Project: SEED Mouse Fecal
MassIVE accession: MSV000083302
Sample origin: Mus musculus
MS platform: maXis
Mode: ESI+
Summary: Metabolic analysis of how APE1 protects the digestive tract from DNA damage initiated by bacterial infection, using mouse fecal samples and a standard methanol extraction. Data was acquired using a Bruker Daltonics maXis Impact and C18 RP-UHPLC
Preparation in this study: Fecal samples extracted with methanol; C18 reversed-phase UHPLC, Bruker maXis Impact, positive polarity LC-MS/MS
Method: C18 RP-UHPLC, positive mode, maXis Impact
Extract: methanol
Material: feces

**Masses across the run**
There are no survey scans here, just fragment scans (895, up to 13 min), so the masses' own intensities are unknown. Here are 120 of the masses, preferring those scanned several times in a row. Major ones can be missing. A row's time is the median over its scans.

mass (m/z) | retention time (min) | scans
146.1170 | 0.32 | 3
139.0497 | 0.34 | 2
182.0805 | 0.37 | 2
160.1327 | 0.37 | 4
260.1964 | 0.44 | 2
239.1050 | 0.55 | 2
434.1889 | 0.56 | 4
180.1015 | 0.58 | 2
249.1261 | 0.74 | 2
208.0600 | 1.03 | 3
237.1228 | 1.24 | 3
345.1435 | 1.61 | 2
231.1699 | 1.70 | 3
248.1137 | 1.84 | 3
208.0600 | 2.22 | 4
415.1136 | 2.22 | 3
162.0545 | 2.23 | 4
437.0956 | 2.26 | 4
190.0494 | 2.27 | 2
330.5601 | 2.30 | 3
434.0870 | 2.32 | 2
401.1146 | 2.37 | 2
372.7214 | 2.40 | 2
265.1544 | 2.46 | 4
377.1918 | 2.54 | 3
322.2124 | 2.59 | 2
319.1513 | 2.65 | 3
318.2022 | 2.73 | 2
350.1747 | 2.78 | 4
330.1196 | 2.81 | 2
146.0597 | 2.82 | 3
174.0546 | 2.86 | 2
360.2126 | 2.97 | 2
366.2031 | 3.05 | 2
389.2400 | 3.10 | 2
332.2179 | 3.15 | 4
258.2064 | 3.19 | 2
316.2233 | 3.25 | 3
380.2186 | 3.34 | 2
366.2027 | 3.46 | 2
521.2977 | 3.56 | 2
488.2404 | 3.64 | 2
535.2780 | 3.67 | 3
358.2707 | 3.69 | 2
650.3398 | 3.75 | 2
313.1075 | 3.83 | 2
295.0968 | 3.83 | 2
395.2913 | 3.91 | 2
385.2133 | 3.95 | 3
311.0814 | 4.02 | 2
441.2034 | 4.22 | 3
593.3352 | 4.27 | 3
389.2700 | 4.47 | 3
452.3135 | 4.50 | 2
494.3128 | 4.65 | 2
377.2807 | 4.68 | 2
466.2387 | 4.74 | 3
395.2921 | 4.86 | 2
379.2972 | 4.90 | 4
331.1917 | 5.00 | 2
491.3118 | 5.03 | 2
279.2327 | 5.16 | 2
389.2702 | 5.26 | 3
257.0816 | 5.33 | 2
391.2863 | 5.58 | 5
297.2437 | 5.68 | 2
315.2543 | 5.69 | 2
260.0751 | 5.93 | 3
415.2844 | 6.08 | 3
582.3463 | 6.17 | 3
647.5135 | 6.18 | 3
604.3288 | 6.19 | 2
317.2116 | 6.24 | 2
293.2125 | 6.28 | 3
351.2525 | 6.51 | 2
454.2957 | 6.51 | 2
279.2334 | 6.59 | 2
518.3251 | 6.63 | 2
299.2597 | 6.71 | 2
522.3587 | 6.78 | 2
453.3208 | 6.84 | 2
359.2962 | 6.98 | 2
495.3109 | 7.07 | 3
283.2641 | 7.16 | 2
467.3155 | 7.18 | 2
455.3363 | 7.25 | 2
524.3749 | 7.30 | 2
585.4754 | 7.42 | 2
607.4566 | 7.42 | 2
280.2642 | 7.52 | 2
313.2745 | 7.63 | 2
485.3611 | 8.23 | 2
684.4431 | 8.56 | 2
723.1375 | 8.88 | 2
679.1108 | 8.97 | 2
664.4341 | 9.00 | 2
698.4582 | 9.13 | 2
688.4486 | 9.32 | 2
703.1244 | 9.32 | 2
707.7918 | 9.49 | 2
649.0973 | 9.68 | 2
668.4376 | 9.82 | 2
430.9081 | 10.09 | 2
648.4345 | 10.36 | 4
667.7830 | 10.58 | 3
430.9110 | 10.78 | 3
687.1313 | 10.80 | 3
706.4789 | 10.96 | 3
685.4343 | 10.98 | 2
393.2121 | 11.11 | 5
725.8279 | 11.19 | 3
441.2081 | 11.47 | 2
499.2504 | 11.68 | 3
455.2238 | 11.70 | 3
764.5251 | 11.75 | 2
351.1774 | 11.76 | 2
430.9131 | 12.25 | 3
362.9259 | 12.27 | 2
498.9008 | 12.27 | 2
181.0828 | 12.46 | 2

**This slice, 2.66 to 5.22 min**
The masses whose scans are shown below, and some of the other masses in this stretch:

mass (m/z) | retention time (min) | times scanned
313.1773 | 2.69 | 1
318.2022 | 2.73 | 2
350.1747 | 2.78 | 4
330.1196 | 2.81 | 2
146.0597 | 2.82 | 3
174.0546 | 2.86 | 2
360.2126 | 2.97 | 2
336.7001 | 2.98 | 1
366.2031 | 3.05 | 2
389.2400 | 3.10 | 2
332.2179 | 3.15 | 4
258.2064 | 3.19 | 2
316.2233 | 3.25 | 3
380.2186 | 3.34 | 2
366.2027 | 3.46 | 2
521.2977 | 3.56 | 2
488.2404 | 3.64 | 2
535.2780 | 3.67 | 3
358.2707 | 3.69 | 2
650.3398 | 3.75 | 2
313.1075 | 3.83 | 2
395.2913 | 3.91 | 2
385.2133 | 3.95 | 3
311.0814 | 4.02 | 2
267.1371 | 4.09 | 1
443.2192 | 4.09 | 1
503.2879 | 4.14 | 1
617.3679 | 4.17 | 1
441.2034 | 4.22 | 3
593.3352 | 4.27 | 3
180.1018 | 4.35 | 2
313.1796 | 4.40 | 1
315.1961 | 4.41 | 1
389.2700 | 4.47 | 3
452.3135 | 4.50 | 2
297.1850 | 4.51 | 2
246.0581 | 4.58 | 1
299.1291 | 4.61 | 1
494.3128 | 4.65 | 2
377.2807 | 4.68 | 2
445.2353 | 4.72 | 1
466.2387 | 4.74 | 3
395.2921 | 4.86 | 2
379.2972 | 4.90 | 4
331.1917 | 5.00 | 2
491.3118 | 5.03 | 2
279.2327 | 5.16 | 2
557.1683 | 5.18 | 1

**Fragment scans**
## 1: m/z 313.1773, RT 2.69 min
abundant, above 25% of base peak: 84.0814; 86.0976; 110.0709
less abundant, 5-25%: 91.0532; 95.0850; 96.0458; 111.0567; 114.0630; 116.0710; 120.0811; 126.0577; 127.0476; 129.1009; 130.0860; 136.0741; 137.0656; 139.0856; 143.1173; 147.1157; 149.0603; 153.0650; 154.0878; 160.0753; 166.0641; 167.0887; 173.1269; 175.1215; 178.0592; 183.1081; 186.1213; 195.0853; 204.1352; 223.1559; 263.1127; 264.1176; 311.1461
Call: Best ion formula, uncertain: C15H25N2O5+. Another ion of the same compound would help confirm this.
Assigned peaks:
  m/z 175.1215 C11H15N2+ (C4H10O5 lost)
  m/z 173.1269 C8H17N2O2+ (C7H8O3 lost)
  m/z 166.0641 C12H8N+
  m/z 160.0753 C10H10NO+
  m/z 154.0878 C8H12NO2+ (C7H13NO3 lost)
  m/z 153.0650 C7H9N2O2+ (C8H16O3 lost)
  m/z 149.0603 C9H9O2+ (C6H16N2O3 lost)
  m/z 147.1157 C11H15+ (C4H10N2O5 lost)
  m/z 143.1173 C7H15N2O+ (C8H10O4 lost)
  m/z 139.0856 C7H11N2O+ (C8H14O4 lost)
  m/z 136.0741 C8H10NO+ (C7H15NO4 lost)
  m/z 130.0860 C6H12NO2+ (C9H13NO3 lost)
  m/z 129.1009 C6H13N2O+ (C9H12O4 lost)
  m/z 120.0811 C8H10N+ (C7H15NO5 lost)
  m/z 116.0710 C5H10NO2+ (C10H15NO3 lost)
  m/z 111.0567 C5H7N2O+
  m/z 96.0458 C5H6NO+
  m/z 95.0850 C7H11+
  m/z 91.0532 C7H7+
  m/z 86.0976 C5H12N+
  m/z 84.0814 C5H10N+

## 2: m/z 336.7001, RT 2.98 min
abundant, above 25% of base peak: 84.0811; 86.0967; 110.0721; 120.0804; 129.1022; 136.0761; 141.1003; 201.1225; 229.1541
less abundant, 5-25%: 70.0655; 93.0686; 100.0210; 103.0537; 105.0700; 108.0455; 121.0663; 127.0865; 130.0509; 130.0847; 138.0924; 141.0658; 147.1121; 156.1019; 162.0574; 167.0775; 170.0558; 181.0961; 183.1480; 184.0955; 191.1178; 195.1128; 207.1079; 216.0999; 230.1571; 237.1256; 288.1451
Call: Low-mass fragments fit 86.0967 C5H12N+, 84.0811 C5H10N+, 70.0655 C4H8N+. Commonly read as 84.0811 (lysine or pipecolate immonium), 70.0655 (proline immonium), though other structures fit.

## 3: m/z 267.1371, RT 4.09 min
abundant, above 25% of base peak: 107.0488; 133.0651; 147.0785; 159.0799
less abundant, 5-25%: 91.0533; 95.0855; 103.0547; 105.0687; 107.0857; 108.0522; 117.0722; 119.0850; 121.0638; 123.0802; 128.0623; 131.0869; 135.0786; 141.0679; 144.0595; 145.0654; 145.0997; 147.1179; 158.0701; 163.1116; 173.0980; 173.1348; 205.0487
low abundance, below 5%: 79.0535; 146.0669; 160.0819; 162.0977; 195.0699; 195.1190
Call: Composition C18H19O2+; not identified further.
Assigned peaks:
  m/z 195.1190 C15H15+ (C3H4O2 lost)
  m/z 173.0980 C12H13O+ (C6H6O lost)
  m/z 163.1116 C11H15O+ (C7H4O lost)
  m/z 159.0799 C11H11O+ (C7H8O lost)
  m/z 147.1179 C11H15+ (C7H4O2 lost)
  m/z 145.0997 C11H13+ (C7H6O2 lost)
  m/z 145.0654 C10H9O+ (C8H10O lost)
  m/z 133.0651 C9H9O+ (C9H10O lost)
  m/z 131.0869 C10H11+ (C8H8O2 lost)
  m/z 123.0802 C8H11O+ (C10H8O lost)
  m/z 121.0638 C8H9O+ (C10H10O lost)
  m/z 119.0850 C9H11+ (C9H8O2 lost)
  m/z 107.0857 C8H11+ (C10H8O2 lost)
  m/z 107.0488 C7H7O+ (C11H12O lost)
  m/z 105.0687 C8H9+ (C10H10O2 lost)
  m/z 103.0547 C8H7+ (C10H12O2 lost)
  m/z 95.0855 C7H11+ (C11H8O2 lost)
  m/z 91.0533 C7H7+ (C11H12O2 lost)
  m/z 79.0535 C6H7+ (C12H12O2 lost)

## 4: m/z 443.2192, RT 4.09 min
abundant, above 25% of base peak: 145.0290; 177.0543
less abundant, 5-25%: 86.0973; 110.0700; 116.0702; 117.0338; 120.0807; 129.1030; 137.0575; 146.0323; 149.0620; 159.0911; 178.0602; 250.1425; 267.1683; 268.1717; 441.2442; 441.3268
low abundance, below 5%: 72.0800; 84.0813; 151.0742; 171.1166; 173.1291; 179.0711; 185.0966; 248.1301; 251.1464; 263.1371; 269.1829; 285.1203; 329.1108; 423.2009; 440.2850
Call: Composition C24H31N2O6+; not identified further. Likely class: Cinnamic acids and derivatives.
Assigned peaks:
  m/z 329.1108 C17H17N2O5+ (C7H14O lost)
  m/z 250.1425 C14H20NO3+ (C10H11NO3 lost)
  m/z 248.1301 C14H18NO3+ (C10H13NO3 lost)
  m/z 185.0966 C13H13O+
  m/z 179.0711 C10H11O3+
  m/z 177.0543 C10H9O3+
  m/z 173.1291 C8H17N2O2+
  m/z 171.1166 C13H15+
  m/z 159.0911 C10H11N2+
  m/z 151.0742 C9H11O2+
  m/z 145.0290 C9H5O2+
  m/z 137.0575 C3H9N2O4+
  m/z 129.1030 C6H13N2O+
  m/z 120.0807 C8H10N+
  m/z 117.0338 C8H5O+
  m/z 116.0702 C5H10NO2+
  m/z 86.0973 C5H12N+
  m/z 84.0813 C5H10N+
  m/z 72.0800 C4H10N+

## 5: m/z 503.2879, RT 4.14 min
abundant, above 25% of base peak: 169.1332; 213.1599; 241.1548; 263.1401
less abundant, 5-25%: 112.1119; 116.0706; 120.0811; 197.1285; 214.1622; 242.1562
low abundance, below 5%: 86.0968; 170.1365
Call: Composition C26H39N4O6+; not identified further.
Assigned peaks:
  m/z 263.1401 C14H19N2O3+
  m/z 241.1548 C12H21N2O3+
  m/z 213.1599 C11H21N2O2+
  m/z 197.1285 C10H17N2O2+
  m/z 169.1332 C9H17N2O+
  m/z 120.0811 C8H10N+
  m/z 116.0706 C5H10NO2+
  m/z 112.1119 C7H14N+
  m/z 86.0968 C5H12N+

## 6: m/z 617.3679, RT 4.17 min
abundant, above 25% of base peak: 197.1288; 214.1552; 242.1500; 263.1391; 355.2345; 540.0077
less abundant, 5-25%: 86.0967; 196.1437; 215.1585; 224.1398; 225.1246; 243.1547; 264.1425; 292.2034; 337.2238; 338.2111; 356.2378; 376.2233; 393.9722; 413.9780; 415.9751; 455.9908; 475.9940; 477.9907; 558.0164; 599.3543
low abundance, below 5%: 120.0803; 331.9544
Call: C31H49N6O7+; most likely C31H48N6O7 as [M+H]+. No structure assigned. Likely class: Polypeptides.
Assigned peaks:
  m/z 599.3543 C31H47N6O6+ (H2O lost)
  m/z 263.1391 C14H19N2O3+
  m/z 242.1500 C11H20N3O3+
  m/z 225.1246 C11H17N2O3+
  m/z 224.1398 C11H18N3O2+
  m/z 214.1552 C10H20N3O2+
  m/z 197.1288 C10H17N2O2+
  m/z 196.1437 C10H18N3O+
  m/z 120.0803 C8H10N+
  m/z 86.0967 C5H12N+

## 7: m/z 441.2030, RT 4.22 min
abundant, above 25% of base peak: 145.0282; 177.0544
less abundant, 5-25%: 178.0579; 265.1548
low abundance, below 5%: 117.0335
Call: [M+H]+ of Diferuloyl putrescine (C24H28N2O6); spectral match. COc1cc(C=CC(=O)NCCCCNC(=O)C=Cc2ccc(O)c(OC)c2)ccc1O. Class: Phenols.
Assigned peaks:
  m/z 265.1548 C14H21N2O3+ (piece *NCCCCNC(=O)C=Cc1ccc(O)c(OC)c1)
  m/z 177.0544 C10H9O3+ feruloyl acylium
  m/z 145.0282 C9H5O2+
  m/z 117.0335 C8H5O+

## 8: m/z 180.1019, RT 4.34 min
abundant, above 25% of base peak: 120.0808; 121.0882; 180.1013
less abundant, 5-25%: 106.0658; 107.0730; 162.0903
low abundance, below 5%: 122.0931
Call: Composition C10H14NO2+; not identified further. Likely class: Pyridines and derivatives. May be an in-source fragment.
Assigned peaks:
  m/z 180.1013 C10H14NO2+ precursor
  m/z 162.0903 C10H12NO+ (H2O lost)
  m/z 120.0808 C8H10N+ (C2H4O2 lost)
  m/z 106.0658 C7H8N+ (C3H6O2 lost)

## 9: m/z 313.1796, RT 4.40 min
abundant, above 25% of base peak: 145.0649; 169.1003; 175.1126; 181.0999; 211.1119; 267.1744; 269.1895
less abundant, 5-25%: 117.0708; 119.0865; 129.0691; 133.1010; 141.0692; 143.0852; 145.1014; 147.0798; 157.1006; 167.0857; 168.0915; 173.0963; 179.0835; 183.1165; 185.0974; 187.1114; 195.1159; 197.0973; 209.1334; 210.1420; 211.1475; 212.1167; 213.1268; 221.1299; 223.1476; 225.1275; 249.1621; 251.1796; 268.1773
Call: Composition C20H25O3+; not identified further.
Assigned peaks:
  m/z 269.1895 C19H25O+ (CO2 lost)
  m/z 267.1744 C19H23O+ (CH2O2 lost)
  m/z 251.1796 C19H23+ (CH2O3 lost)
  m/z 249.1621 C19H21+ (CH2O2 + H2O lost)
  m/z 225.1275 C16H17O+ (C4H8O2 lost)
  m/z 223.1476 C17H19+ (C3H6O3 lost)
  m/z 213.1268 C15H17O+ (C5H8O2 lost)
  m/z 211.1475 C16H19+ (C4H6O3 lost)
  m/z 211.1119 C15H15O+ (C5H10O2 lost)
  m/z 209.1334 C16H17+ (C4H8O3 lost)
  m/z 197.0973 C14H13O+ (C6H12O2 lost)
  m/z 195.1159 C15H15+ (C5H10O3 lost)
  m/z 187.1114 C13H15O+ (C7H10O2 lost)
  m/z 185.0974 C13H13O+ (C7H12O2 lost)
  m/z 183.1165 C14H15+ (C6H10O3 lost)
  m/z 181.0999 C14H13+ (C6H12O3 lost)
  m/z 175.1126 C12H15O+ (C8H10O2 lost)
  m/z 173.0963 C12H13O+ (C8H12O2 lost)
  m/z 169.1003 C13H13+ (C7H12O3 lost)
  m/z 167.0857 C13H11+ (C7H14O3 lost)
  m/z 157.1006 C12H13+ (C8H12O3 lost)
  m/z 147.0798 C10H11O+ (C10H14O2 lost)
  m/z 145.1014 C11H13+ (C9H12O3 lost)
  m/z 145.0649 C10H9O+ (C10H16O2 lost)
  m/z 143.0852 C11H11+ (C9H14O3 lost)
  m/z 141.0692 C11H9+ (C9H16O3 lost)
  m/z 133.1010 C10H13+ (C10H12O3 lost)
  m/z 129.0691 C10H9+ (C10H16O3 lost)
  m/z 119.0865 C9H11+ (C11H14O3 lost)
  m/z 117.0708 C9H9+ (C11H16O3 lost)

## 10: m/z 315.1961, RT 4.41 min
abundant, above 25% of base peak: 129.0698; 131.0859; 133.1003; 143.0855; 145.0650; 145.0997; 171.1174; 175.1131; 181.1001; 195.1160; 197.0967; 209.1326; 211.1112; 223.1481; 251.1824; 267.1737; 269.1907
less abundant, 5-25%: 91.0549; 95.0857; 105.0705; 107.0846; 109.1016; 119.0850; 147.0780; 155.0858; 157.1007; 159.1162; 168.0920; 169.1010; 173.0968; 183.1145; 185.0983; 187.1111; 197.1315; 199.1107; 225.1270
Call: Composition C20H27O3+; not identified further.
Assigned peaks:
  m/z 269.1907 C19H25O+ (CH2O2 lost)
  m/z 267.1737 C19H23O+ (CH4O2 lost)
  m/z 251.1824 C19H23+ (CH2O2 + H2O lost)
  m/z 225.1270 C16H17O+ (C4H10O2 lost)
  m/z 223.1481 C17H19+ (C3H8O3 lost)
  m/z 211.1112 C15H15O+ (C5H12O2 lost)
  m/z 209.1326 C16H17+ (C4H10O3 lost)
  m/z 199.1107 C14H15O+ (C6H12O2 lost)
  m/z 197.1315 C15H17+ (C5H10O3 lost)
  m/z 197.0967 C14H13O+ (C6H14O2 lost)
  m/z 195.1160 C15H15+ (C5H12O3 lost)
  m/z 187.1111 C13H15O+ (C7H12O2 lost)
  m/z 185.0983 C13H13O+ (C7H14O2 lost)
  m/z 181.1001 C14H13+ (C6H14O3 lost)
  m/z 175.1131 C12H15O+ (C8H12O2 lost)
  m/z 173.0968 C12H13O+ (C8H14O2 lost)
  m/z 171.1174 C13H15+ (C7H12O3 lost)
  m/z 169.1010 C13H13+ (C7H14O3 lost)
  m/z 159.1162 C12H15+ (C8H12O3 lost)
  m/z 157.1007 C12H13+ (C8H14O3 lost)
  m/z 155.0858 C12H11+ (C8H16O3 lost)
  m/z 145.0997 C11H13+ (C9H14O3 lost)
  m/z 145.0650 C10H9O+ (C10H18O2 lost)
  m/z 143.0855 C11H11+ (C9H16O3 lost)
  m/z 133.1003 C10H13+ (C10H14O3 lost)
  m/z 131.0859 C10H11+ (C10H16O3 lost)
  m/z 129.0698 C10H9+ (C10H18O3 lost)
  m/z 119.0850 C9H11+ (C11H16O3 lost)
  m/z 109.1016 C8H13+
  m/z 107.0846 C8H11+
  m/z 105.0705 C8H9+
  m/z 95.0857 C7H11+
  m/z 91.0549 C7H7+

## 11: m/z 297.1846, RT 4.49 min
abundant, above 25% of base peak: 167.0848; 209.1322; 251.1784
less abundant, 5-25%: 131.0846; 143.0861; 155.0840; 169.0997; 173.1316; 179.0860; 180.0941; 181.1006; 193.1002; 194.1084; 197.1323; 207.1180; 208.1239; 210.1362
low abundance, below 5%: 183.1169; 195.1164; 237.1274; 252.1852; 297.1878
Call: Composition C20H25O2+; not identified further.
Assigned peaks:
  m/z 297.1878 C20H25O2+ precursor
  m/z 251.1784 C19H23+ (CH2O2 lost)
  m/z 237.1274 C17H17O+ (C3H8O lost)
  m/z 209.1322 C16H17+ (C4H8O2 lost)
  m/z 207.1180 C16H15+ (C4H10O2 lost)
  m/z 197.1323 C15H17+ (C5H8O2 lost)
  m/z 195.1164 C15H15+ (C5H10O2 lost)
  m/z 193.1002 C15H13+ (C5H12O2 lost)
  m/z 183.1169 C14H15+ (C6H10O2 lost)
  m/z 181.1006 C14H13+ (C6H12O2 lost)
  m/z 179.0860 C14H11+ (C6H14O2 lost)
  m/z 173.1316 C13H17+ (C7H8O2 lost)
  m/z 169.0997 C13H13+ (C7H12O2 lost)
  m/z 167.0848 C13H11+ (C7H14O2 lost)
  m/z 155.0840 C12H11+ (C8H14O2 lost)
  m/z 143.0861 C11H11+ (C9H14O2 lost)
  m/z 131.0846 C10H11+ (C10H14O2 lost)
Ranked candidates for C20H24O2 [M+H]+:
  CC(C)c1ccc2c(c1)CCC1C3=C(CCC21C)C(=O)OC3 39%
  none of these 61%

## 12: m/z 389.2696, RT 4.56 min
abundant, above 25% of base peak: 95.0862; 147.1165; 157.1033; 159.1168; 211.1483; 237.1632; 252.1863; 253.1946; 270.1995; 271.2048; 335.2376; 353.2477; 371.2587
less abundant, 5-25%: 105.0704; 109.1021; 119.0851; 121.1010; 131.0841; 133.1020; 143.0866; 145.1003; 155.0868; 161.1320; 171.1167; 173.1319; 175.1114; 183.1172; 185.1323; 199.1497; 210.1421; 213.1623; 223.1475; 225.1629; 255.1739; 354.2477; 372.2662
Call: Composition C24H37O4+; not identified further. Likely class: Steroids and steroid derivatives.
Assigned peaks:
  m/z 371.2587 C24H35O3+ (H2O lost)
  m/z 353.2477 C24H33O2+ (2 H2O lost)
  m/z 335.2376 C24H31O+ (3 H2O lost)
  m/z 255.1739 C18H23O+ (C6H14O3 lost)
  m/z 253.1946 C19H25+ (C5H12O4 lost)
  m/z 225.1629 C17H21+ (C7H16O4 lost)
  m/z 213.1623 C16H21+ (C8H16O4 lost)
  m/z 211.1483 C16H19+ (C8H18O4 lost)
  m/z 199.1497 C15H19+ (C9H18O4 lost)
  m/z 185.1323 C14H17+
  m/z 183.1172 C14H15+
  m/z 175.1114 C12H15O+
  m/z 173.1319 C13H17+
  m/z 171.1167 C13H15+
  m/z 161.1320 C12H17+
  m/z 159.1168 C12H15+
  m/z 157.1033 C12H13+
  m/z 155.0868 C12H11+
  m/z 147.1165 C11H15+
  m/z 145.1003 C11H13+
  m/z 143.0866 C11H11+
  m/z 133.1020 C10H13+
  m/z 131.0841 C10H11+
  m/z 121.1010 C9H13+
  m/z 119.0851 C9H11+
  m/z 109.1021 C8H13+
  m/z 105.0704 C8H9+
  m/z 95.0862 C7H11+

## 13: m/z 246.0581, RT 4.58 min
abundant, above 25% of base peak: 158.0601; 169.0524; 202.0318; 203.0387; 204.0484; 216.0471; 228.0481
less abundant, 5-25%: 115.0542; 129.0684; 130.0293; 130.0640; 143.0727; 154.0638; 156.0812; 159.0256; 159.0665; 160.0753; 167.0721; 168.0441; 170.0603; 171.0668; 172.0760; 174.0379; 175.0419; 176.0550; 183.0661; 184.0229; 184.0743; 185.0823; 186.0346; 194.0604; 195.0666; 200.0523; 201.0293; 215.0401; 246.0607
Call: Composition C13H12NO2S+; not identified further.
Assigned peaks:
  m/z 246.0607 C13H12NO2S+ precursor
  m/z 228.0481 C13H10NOS+ (H2O lost)
  m/z 216.0471 C12H10NOS+ (CH2O lost)
  m/z 204.0484 C11H10NOS+ (C2H2O lost)
  m/z 202.0318 C11H8NOS+ (C2H4O lost)
  m/z 200.0523 C12H10NS+ (CH2O2 lost)
  m/z 194.0604 C13H8NO+
  m/z 184.0229 C11H6NS+ (C2H6O2 lost)
  m/z 176.0550 C10H10NS+ (C3H2O2 lost)
  m/z 174.0379 C10H8NS+ (C3H4O2 lost)
  m/z 172.0760 C11H10NO+ (C2H2OS lost)
  m/z 170.0603 C11H8NO+ (C2H4OS lost)
  m/z 168.0441 C11H6NO+ (C2H6OS lost)
  m/z 160.0753 C10H10NO+ (C3H2OS lost)
  m/z 159.0256 C10H7S+ (C3H5NO2 lost)
  m/z 158.0601 C10H8NO+ (C3H4OS lost)
  m/z 156.0812 C11H10N+ (C2H2O2S lost)
  m/z 154.0638 C11H8N+ (C2H4O2S lost)
  m/z 130.0640 C9H8N+ (C4H4O2S lost)
  m/z 129.0684 C10H9+ (C3H3NO2S lost)
  m/z 115.0542 C9H7+ (C4H5NO2S lost)

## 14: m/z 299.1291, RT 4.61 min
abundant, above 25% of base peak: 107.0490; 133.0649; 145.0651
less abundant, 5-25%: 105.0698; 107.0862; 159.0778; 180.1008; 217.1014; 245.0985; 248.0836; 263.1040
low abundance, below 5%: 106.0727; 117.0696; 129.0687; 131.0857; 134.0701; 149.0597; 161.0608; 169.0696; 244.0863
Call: Formula C18H18O4, ion [M+H]+. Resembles Enterolactone (C1(=O)OCC(Cc2cccc(O)c2)C1Cc1cccc(O)c1) but not peak for peak; possibly an isomer. Belongs to Lignans, neolignans and related compounds > Furanoid lignans.
Assigned peaks:
  m/z 263.1040 C18H15O2+ (2 H2O lost)
  m/z 245.0985 C18H13O+ (3 H2O lost)
  m/z 217.1014 C17H13+
  m/z 161.0608 C10H9O2+ (C8H10O2 lost)
  m/z 149.0597 C9H9O2+ (C9H10O2 lost)
  m/z 145.0651 C10H9O+ (C8H10O3 lost)
  m/z 133.0649 C9H9O+ (C9H10O3 lost)
  m/z 107.0490 C7H7O+ (C11H12O3 lost)
  m/z 105.0698 C8H9+ (C10H10O4 lost)

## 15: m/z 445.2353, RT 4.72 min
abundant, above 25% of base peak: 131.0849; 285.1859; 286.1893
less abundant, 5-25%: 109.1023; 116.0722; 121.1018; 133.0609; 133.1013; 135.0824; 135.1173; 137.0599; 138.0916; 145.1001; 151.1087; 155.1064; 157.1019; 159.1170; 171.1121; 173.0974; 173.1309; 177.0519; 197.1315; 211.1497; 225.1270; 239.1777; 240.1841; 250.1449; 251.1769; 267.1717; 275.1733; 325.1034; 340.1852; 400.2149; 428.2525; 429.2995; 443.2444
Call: Ranked ion formulas (unconfirmed): C24H33N2O6+ 0.50. Precursor loses CH3NO to 400.2149. Low-mass fragments fit 116.0722 C5H10NO2+, 109.1023 C8H13+.

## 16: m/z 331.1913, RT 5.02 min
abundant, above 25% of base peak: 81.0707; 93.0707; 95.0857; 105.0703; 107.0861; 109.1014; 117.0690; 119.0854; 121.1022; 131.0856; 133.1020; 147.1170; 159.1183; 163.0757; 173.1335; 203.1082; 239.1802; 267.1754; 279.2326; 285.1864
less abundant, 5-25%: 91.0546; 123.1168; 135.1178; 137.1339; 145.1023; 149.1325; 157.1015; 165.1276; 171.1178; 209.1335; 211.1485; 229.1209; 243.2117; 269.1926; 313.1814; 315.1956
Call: Composition C20H27O4+; not identified further.
Assigned peaks:
  m/z 313.1814 C20H25O3+ (H2O lost)
  m/z 285.1864 C19H25O2+ (CH2O2 lost)
  m/z 269.1926 C19H25O+ (CH2O3 lost)
  m/z 267.1754 C19H23O+ (CH2O2 + H2O lost)
  m/z 243.2117 C18H27+ (C2O4 lost)
  m/z 239.1802 C18H23+ (C2H4O4 lost)
  m/z 229.1209 C15H17O2+ (C5H10O2 lost)
  m/z 211.1485 C16H19+ (C4H8O4 lost)
  m/z 209.1335 C16H17+ (C4H10O4 lost)
  m/z 203.1082 C13H15O2+ (C7H12O2 lost)
  m/z 173.1335 C13H17+ (C7H10O4 lost)
  m/z 171.1178 C13H15+ (C7H12O4 lost)
  m/z 165.1276 C11H17O+ (C9H10O3 lost)
  m/z 163.0757 C10H11O2+ (C10H16O2 lost)
  m/z 159.1183 C12H15+ (C8H12O4 lost)
  m/z 157.1015 C12H13+ (C8H14O4 lost)
  m/z 149.1325 C11H17+ (C9H10O4 lost)
  m/z 147.1170 C11H15+ (C9H12O4 lost)
  m/z 145.1023 C11H13+ (C9H14O4 lost)
  m/z 137.1339 C10H17+ (C10H10O4 lost)
  m/z 135.1178 C10H15+ (C10H12O4 lost)
  m/z 133.1020 C10H13+ (C10H14O4 lost)
  m/z 131.0856 C10H11+
  m/z 123.1168 C9H15+
  m/z 121.1022 C9H13+
  m/z 119.0854 C9H11+
  m/z 117.0690 C9H9+
  m/z 109.1014 C8H13+
  m/z 107.0861 C8H11+
  m/z 105.0703 C8H9+
  m/z 95.0857 C7H11+
  m/z 93.0707 C7H9+
  m/z 91.0546 C7H7+
  m/z 81.0707 C6H9+

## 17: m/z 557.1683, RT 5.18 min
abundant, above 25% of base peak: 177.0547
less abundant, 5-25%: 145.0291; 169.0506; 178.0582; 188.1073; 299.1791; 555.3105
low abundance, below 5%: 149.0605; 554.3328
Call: Composition C28H29O12+; not identified further.
Assigned peaks:
  m/z 299.1791 C23H23+
  m/z 177.0547 C10H9O3+
  m/z 169.0506 C8H9O4+
  m/z 149.0605 C9H9O2+
  m/z 145.0291 C9H5O2+

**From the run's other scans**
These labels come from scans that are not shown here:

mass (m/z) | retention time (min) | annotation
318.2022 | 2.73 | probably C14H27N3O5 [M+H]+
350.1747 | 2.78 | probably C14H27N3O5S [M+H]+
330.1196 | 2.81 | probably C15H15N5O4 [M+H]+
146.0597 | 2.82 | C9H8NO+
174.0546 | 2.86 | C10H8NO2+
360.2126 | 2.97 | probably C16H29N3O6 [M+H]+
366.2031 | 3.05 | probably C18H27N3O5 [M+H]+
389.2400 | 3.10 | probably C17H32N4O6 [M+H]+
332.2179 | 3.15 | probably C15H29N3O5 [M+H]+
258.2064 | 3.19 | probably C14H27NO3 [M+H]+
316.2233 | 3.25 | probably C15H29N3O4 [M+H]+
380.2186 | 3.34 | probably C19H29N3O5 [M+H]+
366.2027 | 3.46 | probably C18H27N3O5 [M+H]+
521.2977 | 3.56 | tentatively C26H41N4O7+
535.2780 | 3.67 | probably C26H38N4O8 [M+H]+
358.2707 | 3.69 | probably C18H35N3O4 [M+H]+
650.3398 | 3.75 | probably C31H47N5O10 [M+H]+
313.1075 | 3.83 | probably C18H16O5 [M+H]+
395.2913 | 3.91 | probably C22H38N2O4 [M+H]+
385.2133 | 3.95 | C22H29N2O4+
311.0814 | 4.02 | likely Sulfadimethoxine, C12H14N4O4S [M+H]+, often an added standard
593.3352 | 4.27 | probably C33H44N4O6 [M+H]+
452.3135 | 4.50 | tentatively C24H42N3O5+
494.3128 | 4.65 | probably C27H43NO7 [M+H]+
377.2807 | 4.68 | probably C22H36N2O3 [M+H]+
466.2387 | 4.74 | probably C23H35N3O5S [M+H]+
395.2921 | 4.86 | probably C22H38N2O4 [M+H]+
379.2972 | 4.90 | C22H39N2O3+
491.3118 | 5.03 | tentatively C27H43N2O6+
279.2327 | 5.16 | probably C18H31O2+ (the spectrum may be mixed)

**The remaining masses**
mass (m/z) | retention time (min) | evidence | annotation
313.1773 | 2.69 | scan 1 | tentatively C15H25N2O5+
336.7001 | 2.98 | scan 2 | unassigned
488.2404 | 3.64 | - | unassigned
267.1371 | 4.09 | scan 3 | C18H19O2+
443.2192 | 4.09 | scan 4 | C24H31N2O6+
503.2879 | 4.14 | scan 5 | C26H39N4O6+
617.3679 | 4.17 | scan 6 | probably C31H48N6O7 [M+H]+
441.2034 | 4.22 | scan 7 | putatively Diferuloyl putrescine, C24H28N2O6 [M+H]+
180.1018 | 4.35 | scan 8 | C10H14NO2+
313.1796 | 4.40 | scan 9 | C20H25O3+
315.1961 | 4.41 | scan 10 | C20H27O3+
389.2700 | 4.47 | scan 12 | C24H37O4+
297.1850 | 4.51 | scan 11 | C20H25O2+
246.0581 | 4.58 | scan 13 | C13H12NO2S+
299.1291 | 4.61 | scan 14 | tentatively Enterolactone or an isomer, C18H18O4 [M+H]+
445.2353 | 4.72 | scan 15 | unassigned
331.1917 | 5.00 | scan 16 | C20H27O4+
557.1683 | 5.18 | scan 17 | C28H29O12+